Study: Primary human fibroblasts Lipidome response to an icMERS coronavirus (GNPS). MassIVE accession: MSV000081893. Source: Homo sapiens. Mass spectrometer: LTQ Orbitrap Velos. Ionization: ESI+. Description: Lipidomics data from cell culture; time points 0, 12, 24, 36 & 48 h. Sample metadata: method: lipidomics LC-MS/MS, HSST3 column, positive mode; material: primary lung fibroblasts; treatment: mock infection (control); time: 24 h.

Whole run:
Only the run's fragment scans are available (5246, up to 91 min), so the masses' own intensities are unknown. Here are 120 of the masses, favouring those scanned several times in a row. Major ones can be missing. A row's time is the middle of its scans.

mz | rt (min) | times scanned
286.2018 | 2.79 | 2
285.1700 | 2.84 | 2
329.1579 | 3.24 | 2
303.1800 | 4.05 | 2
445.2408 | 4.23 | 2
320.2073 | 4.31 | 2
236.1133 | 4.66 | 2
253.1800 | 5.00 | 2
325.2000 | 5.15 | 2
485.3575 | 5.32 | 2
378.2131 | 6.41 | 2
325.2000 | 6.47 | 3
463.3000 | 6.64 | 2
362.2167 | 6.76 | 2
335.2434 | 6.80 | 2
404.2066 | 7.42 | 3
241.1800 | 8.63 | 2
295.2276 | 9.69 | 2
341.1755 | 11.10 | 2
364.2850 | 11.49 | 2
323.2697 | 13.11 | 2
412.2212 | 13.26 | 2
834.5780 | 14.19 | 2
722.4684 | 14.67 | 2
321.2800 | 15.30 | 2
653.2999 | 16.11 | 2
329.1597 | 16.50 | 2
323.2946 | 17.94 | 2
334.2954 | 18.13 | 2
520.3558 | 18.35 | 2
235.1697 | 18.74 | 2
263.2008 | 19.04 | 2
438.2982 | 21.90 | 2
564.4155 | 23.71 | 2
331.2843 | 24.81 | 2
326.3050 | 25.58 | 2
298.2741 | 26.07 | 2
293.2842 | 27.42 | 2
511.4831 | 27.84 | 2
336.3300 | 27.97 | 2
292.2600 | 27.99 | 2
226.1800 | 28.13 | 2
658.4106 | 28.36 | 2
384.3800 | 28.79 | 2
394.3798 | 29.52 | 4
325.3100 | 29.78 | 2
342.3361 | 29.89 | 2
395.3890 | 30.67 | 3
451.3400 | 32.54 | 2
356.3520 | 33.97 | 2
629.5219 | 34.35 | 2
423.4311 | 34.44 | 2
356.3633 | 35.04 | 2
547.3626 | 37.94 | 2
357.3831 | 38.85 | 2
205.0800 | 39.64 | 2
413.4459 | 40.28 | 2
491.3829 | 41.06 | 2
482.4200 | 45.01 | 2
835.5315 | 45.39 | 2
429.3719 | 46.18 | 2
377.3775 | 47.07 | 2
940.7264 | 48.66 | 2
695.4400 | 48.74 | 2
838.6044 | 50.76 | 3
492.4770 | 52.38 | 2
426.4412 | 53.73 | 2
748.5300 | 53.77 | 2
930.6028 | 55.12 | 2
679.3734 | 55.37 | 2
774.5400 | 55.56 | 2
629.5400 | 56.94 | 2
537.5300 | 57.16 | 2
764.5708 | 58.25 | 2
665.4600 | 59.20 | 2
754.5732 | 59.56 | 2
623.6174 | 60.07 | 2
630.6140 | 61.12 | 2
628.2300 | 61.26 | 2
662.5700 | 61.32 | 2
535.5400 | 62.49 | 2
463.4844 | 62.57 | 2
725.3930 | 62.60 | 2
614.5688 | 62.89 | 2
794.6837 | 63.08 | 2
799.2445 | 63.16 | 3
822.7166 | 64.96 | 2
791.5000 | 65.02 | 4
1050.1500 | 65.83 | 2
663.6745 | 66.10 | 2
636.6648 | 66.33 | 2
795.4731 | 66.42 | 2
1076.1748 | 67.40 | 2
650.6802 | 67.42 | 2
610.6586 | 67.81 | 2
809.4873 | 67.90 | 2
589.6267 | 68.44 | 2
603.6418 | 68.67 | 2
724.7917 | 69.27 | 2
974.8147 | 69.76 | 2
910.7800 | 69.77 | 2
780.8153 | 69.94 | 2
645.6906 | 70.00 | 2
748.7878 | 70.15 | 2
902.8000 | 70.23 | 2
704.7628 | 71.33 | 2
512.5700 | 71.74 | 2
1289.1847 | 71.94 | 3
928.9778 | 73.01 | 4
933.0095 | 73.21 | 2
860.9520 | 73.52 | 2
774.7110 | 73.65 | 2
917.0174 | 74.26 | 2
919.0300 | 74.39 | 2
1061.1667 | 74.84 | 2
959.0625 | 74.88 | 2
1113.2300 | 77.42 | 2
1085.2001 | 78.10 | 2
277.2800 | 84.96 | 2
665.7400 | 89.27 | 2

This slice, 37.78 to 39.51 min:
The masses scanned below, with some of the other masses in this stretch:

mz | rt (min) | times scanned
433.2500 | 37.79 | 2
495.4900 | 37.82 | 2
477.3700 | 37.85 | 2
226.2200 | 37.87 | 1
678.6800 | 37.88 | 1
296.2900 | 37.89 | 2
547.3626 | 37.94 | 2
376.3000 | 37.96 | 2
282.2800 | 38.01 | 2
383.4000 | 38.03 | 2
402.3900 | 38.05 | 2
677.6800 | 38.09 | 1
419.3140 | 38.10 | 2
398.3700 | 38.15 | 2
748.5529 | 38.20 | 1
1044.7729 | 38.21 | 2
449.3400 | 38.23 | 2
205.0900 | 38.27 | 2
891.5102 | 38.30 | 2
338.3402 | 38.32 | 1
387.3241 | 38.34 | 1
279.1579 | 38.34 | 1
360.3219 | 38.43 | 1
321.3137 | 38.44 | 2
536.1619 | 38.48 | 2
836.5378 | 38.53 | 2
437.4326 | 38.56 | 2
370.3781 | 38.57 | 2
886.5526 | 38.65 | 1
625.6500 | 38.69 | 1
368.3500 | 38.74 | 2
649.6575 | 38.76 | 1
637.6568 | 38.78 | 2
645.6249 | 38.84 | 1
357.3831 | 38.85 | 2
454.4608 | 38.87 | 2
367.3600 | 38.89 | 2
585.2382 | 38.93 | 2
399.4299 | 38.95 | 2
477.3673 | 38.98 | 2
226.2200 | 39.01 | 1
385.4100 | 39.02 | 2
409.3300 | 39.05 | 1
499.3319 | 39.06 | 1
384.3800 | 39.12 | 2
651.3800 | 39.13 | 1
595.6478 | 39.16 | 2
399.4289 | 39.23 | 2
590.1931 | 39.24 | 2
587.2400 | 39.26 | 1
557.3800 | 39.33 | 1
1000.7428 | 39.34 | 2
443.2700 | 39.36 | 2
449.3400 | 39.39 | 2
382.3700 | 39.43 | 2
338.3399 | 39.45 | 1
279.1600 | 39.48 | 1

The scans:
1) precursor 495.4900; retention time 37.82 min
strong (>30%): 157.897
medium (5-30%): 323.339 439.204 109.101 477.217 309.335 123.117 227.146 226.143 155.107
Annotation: Composition C31H63N2O2+; not identified further. This scan alone may not settle the call.

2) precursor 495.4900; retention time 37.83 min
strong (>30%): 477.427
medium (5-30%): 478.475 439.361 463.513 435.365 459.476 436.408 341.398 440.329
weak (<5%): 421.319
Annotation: Best ion formula, uncertain: C31H63N2O2+. This scan alone may not settle the call. Some main peaks are unassigned, so the spectrum may be mixed.

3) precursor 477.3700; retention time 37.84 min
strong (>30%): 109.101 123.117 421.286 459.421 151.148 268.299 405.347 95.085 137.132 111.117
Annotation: Fragments with one fitting formula: 151.148 C11H19+, 137.132 C10H17+, 123.117 C9H15+, 111.117 C8H15+, 109.101 C8H13+, 95.085 C7H11+.

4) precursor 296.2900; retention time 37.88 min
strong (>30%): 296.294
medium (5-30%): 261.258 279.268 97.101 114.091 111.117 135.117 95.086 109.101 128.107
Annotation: Fragments with one fitting formula: 95.086 C7H11+.

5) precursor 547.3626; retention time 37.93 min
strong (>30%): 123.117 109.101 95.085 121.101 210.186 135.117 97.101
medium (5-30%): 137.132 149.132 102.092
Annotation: Fragments with one fitting formula: 149.132 C11H17+, 135.117 C10H15+, 123.117 C9H15+, 121.101 C9H13+, 109.101 C8H13+, 97.101 C7H13+, 95.085 C7H11+.

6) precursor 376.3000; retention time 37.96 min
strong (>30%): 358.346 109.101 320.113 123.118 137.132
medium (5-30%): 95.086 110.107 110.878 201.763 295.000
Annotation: Fragments with one fitting formula: 123.118 C9H15+, 109.101 C8H13+, 95.086 C7H11+.

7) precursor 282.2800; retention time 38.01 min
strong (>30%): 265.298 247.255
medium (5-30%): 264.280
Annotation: Composition C18H36NO+; not identified further. This scan alone may not settle the call. Some main peaks are unassigned, so the spectrum may be mixed.

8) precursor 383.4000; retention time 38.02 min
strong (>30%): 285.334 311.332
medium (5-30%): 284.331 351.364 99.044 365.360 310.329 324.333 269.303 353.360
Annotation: No confident match or formula.

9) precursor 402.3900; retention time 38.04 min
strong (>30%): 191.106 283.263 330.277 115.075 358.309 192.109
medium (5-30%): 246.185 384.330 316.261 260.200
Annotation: Unknown.

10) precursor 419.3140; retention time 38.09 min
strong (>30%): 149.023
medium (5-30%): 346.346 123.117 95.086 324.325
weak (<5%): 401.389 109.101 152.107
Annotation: Ion C26H43O4+, likely [M+H]+ of C26H42O4; structure open.
Assigned peaks: 149.023 C8H5O3+ | 123.117 C9H15+ | 109.101 C8H13+ | 95.086 C7H11+

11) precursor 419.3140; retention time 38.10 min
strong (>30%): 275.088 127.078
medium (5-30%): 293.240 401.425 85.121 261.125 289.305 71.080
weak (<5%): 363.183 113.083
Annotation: Best ion formula, uncertain: C26H43O4+. This scan alone may not settle the call. Some main peaks are unassigned, so the spectrum may be mixed.

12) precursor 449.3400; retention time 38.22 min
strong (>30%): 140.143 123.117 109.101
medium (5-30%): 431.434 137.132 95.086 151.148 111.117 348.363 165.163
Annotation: Fragments with one fitting formula: 151.148 C11H19+, 140.143 C9H18N+, 123.117 C9H15+, 111.117 C8H15+, 109.101 C8H13+, 95.086 C7H11+.

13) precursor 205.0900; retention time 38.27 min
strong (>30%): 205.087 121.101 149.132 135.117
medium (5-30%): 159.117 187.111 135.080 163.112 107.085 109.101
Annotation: Fragments with one fitting formula: 109.101 C8H13+.

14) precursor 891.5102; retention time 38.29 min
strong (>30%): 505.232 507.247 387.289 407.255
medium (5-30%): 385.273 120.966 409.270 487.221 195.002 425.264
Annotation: Ion C50H77NaO10P+, likely [M+Na]+ of C50H77O10P; structure open. Likely class: Glycerophospholipids.
Assigned peaks: 195.002 C3H9NaO6P+

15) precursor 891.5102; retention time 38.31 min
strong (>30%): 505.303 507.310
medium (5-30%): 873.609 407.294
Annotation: Ion C50H77NaO10P+, likely [M+Na]+ of C50H77O10P; structure open. Likely class: Glycerophospholipids. This scan alone may not settle the call.

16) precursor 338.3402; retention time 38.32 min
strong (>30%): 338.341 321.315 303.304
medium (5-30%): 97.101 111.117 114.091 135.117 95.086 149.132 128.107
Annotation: A weak lead: FA 22:1 amide, C22H43NO, [M+H]+.
Assigned peaks: 338.341 C22H44NO+ (precursor) | 321.315 C22H41O+ loss of NH3 | 303.304 C22H39+ loss of H2O + NH3 | 149.132 C11H17+ | 135.117 C10H15+ | 128.107 C7H14NO+ | 114.091 C6H12NO+ | 111.117 C8H15+ | 97.101 C7H13+ | 95.086 C7H11+

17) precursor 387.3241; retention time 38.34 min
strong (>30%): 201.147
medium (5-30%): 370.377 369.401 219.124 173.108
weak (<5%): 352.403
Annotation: Composition C24H44NaO2+; not identified further. This ion alone may not settle the call.

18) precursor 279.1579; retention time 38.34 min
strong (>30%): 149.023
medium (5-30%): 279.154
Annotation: Tentatively Dibutyl phthalate, CCCCOC(=O)c1ccccc1C(=O)OCCCC or a related isomer (C16H22O4, [M+H]+).
Assigned peaks: 149.023 C8H5O3+ loss of C8H18O

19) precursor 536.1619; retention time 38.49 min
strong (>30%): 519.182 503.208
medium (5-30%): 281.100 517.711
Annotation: Reads as siloxane background ion. This scan alone may not settle the call.

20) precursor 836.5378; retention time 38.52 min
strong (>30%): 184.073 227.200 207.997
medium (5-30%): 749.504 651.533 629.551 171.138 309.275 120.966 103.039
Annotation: A weak lead: PS 40:6, C46H78NO10P, [M+H]+.
Assigned peaks: 629.551 C41H73O4+ | 227.200 C14H27O2+ | 184.073 C5H15NO4P+ | 171.138 C10H19O2+ | 103.039 C4H7O3+

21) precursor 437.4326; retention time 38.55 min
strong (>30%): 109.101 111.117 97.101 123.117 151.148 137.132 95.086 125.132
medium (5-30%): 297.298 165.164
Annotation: Ion C29H57O2+, likely [M+H]+ of C29H56O2; structure open.
Assigned peaks: 165.164 C12H21+ | 151.148 C11H19+ | 137.132 C10H17+ | 125.132 C9H17+ | 123.117 C9H15+ | 111.117 C8H15+ | 109.101 C8H13+ | 97.101 C7H13+ | 95.086 C7H11+

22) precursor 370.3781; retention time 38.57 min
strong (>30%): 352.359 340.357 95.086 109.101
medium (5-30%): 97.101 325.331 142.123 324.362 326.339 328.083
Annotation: Best ion formula, uncertain: C22H48N3O+. This scan alone may not settle the call.

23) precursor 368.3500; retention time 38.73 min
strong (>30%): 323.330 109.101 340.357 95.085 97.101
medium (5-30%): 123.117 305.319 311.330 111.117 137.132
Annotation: Best ion formula, uncertain: C23H46NO2+.
Assigned peaks: 340.357 C22H46NO+ loss of CO | 323.330 C22H43O+ loss of CH3NO | 311.330 C21H43O+ loss of C2H3NO | 305.319 C22H41+ loss of CH5NO2 | 137.132 C10H17+ | 123.117 C9H15+ | 111.117 C8H15+ | 109.101 C8H13+ | 97.101 C7H13+ | 95.085 C7H11+

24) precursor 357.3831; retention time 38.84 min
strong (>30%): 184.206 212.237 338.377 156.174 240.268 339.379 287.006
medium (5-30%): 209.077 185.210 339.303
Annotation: Fragments with one fitting formula: 156.174 C10H22N+.

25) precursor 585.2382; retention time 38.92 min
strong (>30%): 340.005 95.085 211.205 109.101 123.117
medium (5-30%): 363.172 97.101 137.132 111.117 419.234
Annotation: Fragments with one fitting formula: 137.132 C10H17+, 123.117 C9H15+, 111.117 C8H15+, 109.101 C8H13+, 97.101 C7H13+, 95.085 C7H11+.

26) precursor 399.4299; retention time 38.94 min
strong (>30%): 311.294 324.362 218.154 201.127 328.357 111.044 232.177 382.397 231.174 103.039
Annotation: Fragments with one fitting formula: 103.039 C4H7O3+.

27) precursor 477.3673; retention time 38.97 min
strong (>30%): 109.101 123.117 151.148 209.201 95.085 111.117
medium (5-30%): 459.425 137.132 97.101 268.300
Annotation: Fragments with one fitting formula: 151.148 C11H19+, 123.117 C9H15+, 111.117 C8H15+, 109.101 C8H13+, 97.101 C7H13+, 95.085 C7H11+. Tentative formulas, best first: C28H49N2O4+, score 0.31.

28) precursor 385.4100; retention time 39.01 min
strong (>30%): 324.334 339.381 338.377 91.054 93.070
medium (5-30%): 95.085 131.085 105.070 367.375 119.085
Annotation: Fragments with one fitting formula: 131.085 C10H11+, 119.085 C9H11+, 95.085 C7H11+, 93.070 C7H9+, 91.054 C7H7+. Commonly read as 91.054 (benzyl or tropylium), though other structures fit.

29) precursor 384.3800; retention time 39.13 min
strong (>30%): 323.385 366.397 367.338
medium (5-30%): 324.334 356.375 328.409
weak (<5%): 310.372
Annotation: Best ion formula, uncertain: C24H50NO2+. This scan alone may not settle the call.

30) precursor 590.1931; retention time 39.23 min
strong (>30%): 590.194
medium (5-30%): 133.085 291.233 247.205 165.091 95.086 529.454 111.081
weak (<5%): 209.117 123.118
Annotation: Fragments with one fitting formula: 123.118 C9H15+, 95.086 C7H11+. Tentative formulas, best first: C21H36NO18+, score 0.24.

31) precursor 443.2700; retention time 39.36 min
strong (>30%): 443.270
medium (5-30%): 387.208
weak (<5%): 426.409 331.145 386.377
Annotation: Best ion formula, uncertain: C27H40O3P+.
Assigned peaks: 443.270 C27H40O3P+ (precursor) | 387.208 C23H32O3P+ loss of C4H8 | 331.145 C19H24O3P+ loss of C8H16

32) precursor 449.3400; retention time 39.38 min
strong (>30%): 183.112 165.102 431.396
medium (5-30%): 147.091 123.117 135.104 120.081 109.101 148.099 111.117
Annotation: Fragments with one fitting formula: 123.117 C9H15+, 120.081 C8H10N+, 111.117 C8H15+, 109.101 C8H13+.

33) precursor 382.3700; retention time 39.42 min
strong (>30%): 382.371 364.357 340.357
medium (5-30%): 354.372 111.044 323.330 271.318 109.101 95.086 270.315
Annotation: Tentative formulas, best first: C24H48NO2+, score 0.68. If right, neutral C24H47NO2, [M+H]+. Under C24H48NO2+: assigned ions: 364.357 C24H46NO+, 354.372 C23H48NO+, 340.357 C22H46NO+, 323.330 C22H43O+, 270.315 C18H40N+, 111.044 C6H7O2+, 109.101 C8H13+, 95.086 C7H11+.

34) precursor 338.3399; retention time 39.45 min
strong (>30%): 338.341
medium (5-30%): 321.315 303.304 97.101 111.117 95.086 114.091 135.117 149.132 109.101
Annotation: A weak lead: FA 22:1 amide, C22H43NO, [M+H]+.
Assigned peaks: 338.341 C22H44NO+ (precursor) | 321.315 C22H41O+ loss of NH3 | 303.304 C22H39+ loss of H2O + NH3 | 149.132 C11H17+ | 135.117 C10H15+ | 114.091 C6H12NO+ | 111.117 C8H15+ | 109.101 C8H13+ | 97.101 C7H13+ | 95.086 C7H11+

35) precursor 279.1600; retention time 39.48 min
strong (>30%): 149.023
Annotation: Tentatively Dibutyl phthalate, CCCCOC(=O)c1ccccc1C(=O)OCCCC or a related isomer (C16H22O4, [M+H]+).
Assigned peaks: 149.023 C8H5O3+ loss of C8H18O

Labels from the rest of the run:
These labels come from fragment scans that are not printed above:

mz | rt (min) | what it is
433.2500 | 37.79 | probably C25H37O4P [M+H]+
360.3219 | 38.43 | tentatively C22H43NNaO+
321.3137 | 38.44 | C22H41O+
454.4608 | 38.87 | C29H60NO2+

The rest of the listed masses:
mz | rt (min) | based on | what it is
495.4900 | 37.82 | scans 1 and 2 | probably C31H63N2O2+
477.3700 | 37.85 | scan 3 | unlabelled
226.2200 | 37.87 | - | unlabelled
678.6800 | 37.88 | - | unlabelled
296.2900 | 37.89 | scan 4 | unlabelled
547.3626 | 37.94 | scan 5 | unlabelled
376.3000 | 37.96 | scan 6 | unlabelled
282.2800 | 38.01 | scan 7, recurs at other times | probably C18H36NO+ (the spectrum may be mixed) (perhaps background, or a peak's tail)
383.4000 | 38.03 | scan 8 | unlabelled
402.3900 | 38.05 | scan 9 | unlabelled
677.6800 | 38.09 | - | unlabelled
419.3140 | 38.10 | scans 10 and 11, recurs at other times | probably C26H42O4 [M+H]+ (perhaps background, or a peak's tail)
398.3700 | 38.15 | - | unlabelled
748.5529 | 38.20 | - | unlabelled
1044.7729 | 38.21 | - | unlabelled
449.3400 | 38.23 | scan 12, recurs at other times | unlabelled (perhaps background, or a peak's tail)
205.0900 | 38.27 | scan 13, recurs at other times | unlabelled (perhaps background, or a peak's tail)
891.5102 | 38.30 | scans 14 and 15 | probably C50H77O10P [M+Na]+
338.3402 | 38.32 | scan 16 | tentatively FA 22:1 amide, C22H43NO [M+H]+, usually a lab contaminant
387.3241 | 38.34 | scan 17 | probably C24H44NaO2+
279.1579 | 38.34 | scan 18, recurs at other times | tentatively Dibutyl phthalate or an isomer, C16H22O4 [M+H]+, usually a lab contaminant (perhaps background, or a peak's tail)
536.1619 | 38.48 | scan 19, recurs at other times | probably a siloxane background ion (perhaps background, or a peak's tail)
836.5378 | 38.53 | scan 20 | tentatively PS 40:6, C46H78NO10P [M+H]+
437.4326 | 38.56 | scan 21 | probably C29H56O2 [M+H]+
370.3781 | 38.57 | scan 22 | tentatively C22H48N3O+
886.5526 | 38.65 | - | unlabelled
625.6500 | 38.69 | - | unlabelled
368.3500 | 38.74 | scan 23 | tentatively C23H46NO2+
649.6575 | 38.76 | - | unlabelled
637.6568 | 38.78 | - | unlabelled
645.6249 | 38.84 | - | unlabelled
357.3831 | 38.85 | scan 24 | unlabelled
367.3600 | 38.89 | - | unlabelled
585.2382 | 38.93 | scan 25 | unlabelled
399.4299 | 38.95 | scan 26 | unlabelled
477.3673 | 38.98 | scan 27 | unlabelled
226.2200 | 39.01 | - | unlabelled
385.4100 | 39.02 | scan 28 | unlabelled
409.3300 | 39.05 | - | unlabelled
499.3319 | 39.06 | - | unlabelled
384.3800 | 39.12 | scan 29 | tentatively C24H50NO2+
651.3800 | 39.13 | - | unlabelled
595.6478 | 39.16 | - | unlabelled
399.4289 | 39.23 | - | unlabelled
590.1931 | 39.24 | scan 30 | unlabelled
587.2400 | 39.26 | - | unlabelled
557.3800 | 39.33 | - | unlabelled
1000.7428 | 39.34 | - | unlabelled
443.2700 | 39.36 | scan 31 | tentatively C27H40O3P+
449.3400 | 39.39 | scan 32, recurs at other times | unlabelled (perhaps background, or a peak's tail)
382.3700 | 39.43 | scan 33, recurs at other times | unlabelled (perhaps background, or a peak's tail)
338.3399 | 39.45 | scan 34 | tentatively FA 22:1 amide, C22H43NO [M+H]+, usually a lab contaminant
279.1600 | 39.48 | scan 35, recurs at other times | tentatively Dibutyl phthalate or an isomer, C16H22O4 [M+H]+, usually a lab contaminant (perhaps background, or a peak's tail)